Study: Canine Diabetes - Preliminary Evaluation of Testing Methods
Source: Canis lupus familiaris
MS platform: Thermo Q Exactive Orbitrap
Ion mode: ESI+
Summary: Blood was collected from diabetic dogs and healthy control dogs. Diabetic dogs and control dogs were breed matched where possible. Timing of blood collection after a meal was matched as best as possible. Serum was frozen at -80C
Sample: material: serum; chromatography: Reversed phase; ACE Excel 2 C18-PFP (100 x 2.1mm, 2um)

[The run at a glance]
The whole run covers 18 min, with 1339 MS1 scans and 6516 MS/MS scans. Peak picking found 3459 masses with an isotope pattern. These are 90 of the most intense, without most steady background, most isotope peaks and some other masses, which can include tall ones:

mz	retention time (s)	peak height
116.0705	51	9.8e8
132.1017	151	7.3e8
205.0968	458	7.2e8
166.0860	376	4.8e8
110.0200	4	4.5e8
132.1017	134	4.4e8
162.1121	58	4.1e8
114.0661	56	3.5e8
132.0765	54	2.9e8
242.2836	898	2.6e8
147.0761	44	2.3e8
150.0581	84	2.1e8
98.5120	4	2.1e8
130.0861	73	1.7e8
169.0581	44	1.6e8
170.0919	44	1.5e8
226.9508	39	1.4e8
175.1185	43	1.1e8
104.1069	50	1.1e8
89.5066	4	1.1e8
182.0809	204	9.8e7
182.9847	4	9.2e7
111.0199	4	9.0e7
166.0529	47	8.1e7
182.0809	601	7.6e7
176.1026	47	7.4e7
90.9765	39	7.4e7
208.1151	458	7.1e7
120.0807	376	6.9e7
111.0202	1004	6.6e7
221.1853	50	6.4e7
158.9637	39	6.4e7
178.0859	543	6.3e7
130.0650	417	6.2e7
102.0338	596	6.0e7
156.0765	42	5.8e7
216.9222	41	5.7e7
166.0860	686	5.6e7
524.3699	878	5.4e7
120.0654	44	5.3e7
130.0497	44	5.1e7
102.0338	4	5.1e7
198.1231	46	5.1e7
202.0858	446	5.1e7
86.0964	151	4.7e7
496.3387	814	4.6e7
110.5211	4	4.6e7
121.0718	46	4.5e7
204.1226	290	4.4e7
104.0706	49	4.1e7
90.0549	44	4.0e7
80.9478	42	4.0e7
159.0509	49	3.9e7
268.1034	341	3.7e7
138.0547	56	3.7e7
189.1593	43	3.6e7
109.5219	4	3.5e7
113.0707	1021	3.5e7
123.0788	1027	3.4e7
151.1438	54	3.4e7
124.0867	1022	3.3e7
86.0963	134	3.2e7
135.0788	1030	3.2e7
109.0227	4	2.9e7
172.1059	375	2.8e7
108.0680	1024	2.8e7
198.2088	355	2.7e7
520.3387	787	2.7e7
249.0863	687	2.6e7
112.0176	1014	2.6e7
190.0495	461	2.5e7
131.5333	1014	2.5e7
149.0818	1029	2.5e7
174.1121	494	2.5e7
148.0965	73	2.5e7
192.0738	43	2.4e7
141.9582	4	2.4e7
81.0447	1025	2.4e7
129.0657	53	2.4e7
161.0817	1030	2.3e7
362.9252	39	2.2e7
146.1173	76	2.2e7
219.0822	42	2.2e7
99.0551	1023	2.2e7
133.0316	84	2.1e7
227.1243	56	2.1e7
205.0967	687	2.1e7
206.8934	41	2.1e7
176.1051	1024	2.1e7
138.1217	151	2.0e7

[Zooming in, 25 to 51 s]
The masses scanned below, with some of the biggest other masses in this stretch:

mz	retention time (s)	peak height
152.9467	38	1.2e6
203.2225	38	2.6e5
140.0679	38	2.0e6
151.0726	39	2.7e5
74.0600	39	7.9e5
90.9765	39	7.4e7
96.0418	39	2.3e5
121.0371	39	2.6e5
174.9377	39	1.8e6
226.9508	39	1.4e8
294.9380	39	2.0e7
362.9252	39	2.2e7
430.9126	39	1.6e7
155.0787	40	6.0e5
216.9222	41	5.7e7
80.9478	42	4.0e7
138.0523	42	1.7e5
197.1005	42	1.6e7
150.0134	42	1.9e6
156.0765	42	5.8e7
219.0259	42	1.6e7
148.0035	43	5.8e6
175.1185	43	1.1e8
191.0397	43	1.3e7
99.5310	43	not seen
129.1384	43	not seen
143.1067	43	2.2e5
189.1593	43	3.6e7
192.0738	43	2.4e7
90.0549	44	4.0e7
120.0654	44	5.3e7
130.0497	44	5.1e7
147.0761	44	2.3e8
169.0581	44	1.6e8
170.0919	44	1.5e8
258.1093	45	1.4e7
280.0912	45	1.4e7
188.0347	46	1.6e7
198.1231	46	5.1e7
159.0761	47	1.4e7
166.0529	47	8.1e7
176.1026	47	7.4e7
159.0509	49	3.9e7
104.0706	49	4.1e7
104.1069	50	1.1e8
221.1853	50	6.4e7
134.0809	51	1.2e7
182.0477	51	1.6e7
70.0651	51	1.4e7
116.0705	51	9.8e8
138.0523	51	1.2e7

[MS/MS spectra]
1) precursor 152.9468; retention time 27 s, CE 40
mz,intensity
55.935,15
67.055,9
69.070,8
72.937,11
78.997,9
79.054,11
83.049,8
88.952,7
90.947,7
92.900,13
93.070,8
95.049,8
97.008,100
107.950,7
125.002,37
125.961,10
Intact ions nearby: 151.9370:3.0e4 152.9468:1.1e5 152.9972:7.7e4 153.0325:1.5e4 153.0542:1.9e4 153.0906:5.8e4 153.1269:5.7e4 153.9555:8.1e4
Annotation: Reads as inorganic or metal-containing ion. A better scan would help confirm this. The spectrum may be mixed.

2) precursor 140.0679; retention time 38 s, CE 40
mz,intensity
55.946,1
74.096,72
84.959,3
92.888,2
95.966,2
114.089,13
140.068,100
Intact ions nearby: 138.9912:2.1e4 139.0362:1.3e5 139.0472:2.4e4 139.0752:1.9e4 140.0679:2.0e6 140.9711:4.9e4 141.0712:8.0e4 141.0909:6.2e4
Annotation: Reads as inorganic or metal-containing ion. A better scan would help confirm this.

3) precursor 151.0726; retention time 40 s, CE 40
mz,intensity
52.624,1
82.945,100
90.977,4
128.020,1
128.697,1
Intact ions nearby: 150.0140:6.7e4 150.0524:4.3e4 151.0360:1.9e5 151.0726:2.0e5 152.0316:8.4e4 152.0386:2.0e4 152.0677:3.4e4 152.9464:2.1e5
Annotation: The ion is C7H12NaO2+. This ion alone may not settle the call. Much of the strong signal is not assigned to this ion.

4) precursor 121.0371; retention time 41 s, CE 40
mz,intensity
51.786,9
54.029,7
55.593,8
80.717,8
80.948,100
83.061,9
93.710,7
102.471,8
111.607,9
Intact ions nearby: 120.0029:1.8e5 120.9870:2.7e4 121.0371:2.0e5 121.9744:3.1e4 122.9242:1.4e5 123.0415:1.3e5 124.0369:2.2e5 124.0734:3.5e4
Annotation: The ion is C4H6N2NaO+. This ion alone may not settle the call. Much of the strong signal is not assigned to this ion.

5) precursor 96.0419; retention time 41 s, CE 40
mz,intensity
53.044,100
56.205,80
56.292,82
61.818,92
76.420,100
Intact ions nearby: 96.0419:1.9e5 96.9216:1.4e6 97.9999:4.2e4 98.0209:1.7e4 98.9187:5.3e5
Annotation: The ion is C3H7NNaO+. This ion alone may not settle the call. Much of the strong signal is not assigned to this ion.

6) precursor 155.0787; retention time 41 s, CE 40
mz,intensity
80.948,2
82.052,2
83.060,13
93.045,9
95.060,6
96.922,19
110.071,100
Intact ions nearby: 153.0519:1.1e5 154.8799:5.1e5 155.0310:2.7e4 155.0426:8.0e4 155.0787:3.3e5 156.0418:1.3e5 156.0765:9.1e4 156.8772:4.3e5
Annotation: Tentative composition C5H12N2NaO2+. The spectrum may be mixed.

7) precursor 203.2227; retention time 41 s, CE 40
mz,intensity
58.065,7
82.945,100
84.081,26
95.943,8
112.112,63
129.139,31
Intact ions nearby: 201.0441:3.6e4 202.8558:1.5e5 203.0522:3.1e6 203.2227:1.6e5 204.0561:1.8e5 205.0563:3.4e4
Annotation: Likely Spermine, NCCCNCCCCNCCCN (C10H26N4, [M+H]+). The spectrum may be mixed.

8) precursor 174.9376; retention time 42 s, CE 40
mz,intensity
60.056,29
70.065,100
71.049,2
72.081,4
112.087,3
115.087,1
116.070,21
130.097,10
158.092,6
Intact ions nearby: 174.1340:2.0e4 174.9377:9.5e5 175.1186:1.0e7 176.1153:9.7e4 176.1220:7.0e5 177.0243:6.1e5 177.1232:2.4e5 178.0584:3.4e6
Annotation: Unassigned. The spectrum may be mixed.

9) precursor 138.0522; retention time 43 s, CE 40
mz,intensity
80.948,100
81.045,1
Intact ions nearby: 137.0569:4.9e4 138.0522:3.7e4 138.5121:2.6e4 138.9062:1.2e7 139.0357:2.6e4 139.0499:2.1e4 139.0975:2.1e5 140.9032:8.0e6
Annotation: Tentative composition C5H9NNaO2+. This ion alone may not settle the call. Much of the strong signal is not assigned to this ion.

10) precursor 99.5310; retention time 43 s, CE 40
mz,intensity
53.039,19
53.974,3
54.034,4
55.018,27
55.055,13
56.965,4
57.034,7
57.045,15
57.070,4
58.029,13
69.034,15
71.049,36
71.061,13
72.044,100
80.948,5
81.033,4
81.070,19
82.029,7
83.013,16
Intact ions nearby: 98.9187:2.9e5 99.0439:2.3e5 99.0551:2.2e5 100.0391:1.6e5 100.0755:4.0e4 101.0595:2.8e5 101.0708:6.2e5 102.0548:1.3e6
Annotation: Unknown.

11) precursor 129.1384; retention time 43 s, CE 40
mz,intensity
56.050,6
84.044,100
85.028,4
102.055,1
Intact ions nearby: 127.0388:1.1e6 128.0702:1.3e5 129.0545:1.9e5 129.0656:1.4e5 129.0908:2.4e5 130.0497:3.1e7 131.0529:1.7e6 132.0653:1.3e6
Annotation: The ion is C7H17N2+. A better scan would help confirm this. Much of the strong signal is not assigned to this ion.

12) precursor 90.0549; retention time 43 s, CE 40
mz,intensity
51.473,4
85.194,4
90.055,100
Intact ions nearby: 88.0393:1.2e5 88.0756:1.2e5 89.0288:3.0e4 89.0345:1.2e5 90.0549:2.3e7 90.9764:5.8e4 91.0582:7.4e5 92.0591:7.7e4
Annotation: The ion is C3H8NO2+. A better scan would help confirm this.

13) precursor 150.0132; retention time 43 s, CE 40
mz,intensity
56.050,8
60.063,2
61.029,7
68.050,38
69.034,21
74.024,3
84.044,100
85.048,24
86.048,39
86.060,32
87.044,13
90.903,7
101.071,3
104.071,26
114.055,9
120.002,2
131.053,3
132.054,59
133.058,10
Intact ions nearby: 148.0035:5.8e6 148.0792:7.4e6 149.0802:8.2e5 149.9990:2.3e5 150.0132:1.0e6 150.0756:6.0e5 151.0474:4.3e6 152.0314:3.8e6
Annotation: Reads as inorganic or metal-containing ion. A better scan would help confirm this.

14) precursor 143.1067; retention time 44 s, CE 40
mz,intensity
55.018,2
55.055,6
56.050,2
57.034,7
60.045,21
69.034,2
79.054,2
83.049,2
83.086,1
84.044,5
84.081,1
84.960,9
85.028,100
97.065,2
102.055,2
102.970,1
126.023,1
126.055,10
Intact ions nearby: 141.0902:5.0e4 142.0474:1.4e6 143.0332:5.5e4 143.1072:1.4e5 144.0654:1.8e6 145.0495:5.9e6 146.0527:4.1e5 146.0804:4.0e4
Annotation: Tentative composition C8H15O2+.
Ranked candidates for C8H14O2 [M+H]+:
- 3-Hexenyl acetate, CCC=CCCOC(C)=O, p=9%
- hex-2-enyl acetate, CCCC=CCOC(C)=O, p=3%
- something else, p=88%

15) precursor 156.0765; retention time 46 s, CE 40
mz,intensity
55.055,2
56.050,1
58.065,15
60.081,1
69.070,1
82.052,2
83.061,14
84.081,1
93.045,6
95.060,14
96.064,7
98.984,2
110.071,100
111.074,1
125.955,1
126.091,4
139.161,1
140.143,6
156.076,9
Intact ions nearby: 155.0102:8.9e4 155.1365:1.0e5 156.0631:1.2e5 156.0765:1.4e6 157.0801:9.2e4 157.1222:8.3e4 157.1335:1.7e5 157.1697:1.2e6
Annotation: [M+H]+ of histidine (C6H9N3O2); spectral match. NC(Cc1cnc[nH]1)C(=O)O

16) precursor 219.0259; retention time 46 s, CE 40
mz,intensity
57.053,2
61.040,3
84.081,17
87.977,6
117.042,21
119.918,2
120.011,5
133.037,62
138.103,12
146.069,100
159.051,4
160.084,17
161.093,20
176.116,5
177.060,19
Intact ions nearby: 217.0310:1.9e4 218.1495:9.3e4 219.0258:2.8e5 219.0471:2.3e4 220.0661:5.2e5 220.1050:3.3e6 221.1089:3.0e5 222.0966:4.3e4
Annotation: Not annotated.

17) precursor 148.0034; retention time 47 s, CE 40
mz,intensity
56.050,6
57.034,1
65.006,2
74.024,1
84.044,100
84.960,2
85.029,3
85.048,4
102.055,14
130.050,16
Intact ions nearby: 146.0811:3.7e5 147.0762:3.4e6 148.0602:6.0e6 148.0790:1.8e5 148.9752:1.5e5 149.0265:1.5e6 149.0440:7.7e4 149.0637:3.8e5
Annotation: Unassigned. The spectrum may be mixed.

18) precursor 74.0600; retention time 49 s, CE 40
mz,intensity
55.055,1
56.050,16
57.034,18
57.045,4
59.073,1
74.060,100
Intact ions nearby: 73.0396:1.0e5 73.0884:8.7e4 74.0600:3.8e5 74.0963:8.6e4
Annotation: Precursor loses NH3 to 57.034, H2O to 56.050. Likely formula C3H7NO ([M+H]+, ion C3H8NO+).
Ranked candidates for C3H7NO [M+H]+:
- Aminoacetone, CC(=O)CN, p=51%
- something else, p=49%

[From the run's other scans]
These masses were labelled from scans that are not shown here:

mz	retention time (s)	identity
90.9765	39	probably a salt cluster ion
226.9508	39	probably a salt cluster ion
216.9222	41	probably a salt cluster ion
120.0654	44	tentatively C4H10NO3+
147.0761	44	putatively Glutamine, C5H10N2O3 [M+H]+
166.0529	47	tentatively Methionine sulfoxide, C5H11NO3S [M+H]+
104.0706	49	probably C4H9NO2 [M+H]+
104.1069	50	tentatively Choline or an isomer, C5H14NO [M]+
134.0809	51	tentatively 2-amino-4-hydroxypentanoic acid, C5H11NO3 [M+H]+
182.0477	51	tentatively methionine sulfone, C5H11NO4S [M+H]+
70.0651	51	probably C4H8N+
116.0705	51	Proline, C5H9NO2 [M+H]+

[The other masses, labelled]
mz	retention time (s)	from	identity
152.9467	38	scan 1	probably an inorganic or metal-containing ion
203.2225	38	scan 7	likely Spermine, C10H26N4 [M+H]+ (the spectrum may be mixed)
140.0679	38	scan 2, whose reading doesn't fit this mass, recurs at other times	unknown (perhaps background, or a peak's tail)
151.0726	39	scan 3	probably C7H12NaO2+ (the spectrum may be mixed)
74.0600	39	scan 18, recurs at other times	probably C3H7NO [M+H]+ (perhaps background, or a peak's tail)
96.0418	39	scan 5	probably C3H7NNaO+ (the spectrum may be mixed)
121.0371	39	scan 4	probably C4H6N2NaO+ (the spectrum may be mixed)
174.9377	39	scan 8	unknown
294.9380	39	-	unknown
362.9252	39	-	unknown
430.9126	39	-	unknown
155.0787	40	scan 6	tentatively C5H12N2NaO2+ (the spectrum may be mixed)
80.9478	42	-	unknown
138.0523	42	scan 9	tentatively C5H9NNaO2+ (the spectrum may be mixed)
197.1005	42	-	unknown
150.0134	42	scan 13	probably an inorganic or metal-containing ion
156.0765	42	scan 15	putatively histidine, C6H9N3O2 [M+H]+
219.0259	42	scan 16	unknown
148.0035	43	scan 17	unknown
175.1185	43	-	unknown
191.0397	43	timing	probably [M+2Na-H]+ of the molecule that gives 147.0761 (putatively Glutamine)
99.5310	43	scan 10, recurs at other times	unknown (perhaps background, or a peak's tail)
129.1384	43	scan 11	probably C7H17N2+ (the spectrum may be mixed) (not in the survey scan, so doubtful)
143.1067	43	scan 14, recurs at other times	tentatively C8H15O2+ (perhaps background, or a peak's tail)
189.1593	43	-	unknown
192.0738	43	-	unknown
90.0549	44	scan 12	probably C3H8NO2+
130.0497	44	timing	probably [M+H-NH3]+ of the molecule that gives 147.0761 (putatively Glutamine)
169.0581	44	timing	probably [M+Na]+ of the molecule that gives 147.0761 (putatively Glutamine)
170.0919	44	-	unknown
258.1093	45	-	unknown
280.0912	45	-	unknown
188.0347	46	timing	probably [M+Na]+ of the molecule that gives 166.0529 (tentatively Methionine sulfoxide)
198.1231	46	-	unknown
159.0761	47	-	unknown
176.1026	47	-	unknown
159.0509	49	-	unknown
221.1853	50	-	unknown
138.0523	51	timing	probably [M+Na]+ of the molecule that gives 116.0705 (Proline)

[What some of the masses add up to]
- At 44 s, 4 masses probably come from one molecule, putatively Glutamine (C5H10N2O3): 147.0761 [M+H]+, 169.0581 [M+Na]+, 191.0397 [M+2Na-H]+ and 130.0497 [M+H-NH3]+.
- At 47 s, 2 masses probably come from one molecule, tentatively Methionine sulfoxide (C5H11NO3S): 166.0529 [M+H]+ and 188.0347 [M+Na]+.
- At 51 s, 2 masses probably come from one molecule, Proline (C5H9NO2): 116.0705 [M+H]+ and 138.0523 [M+Na]+.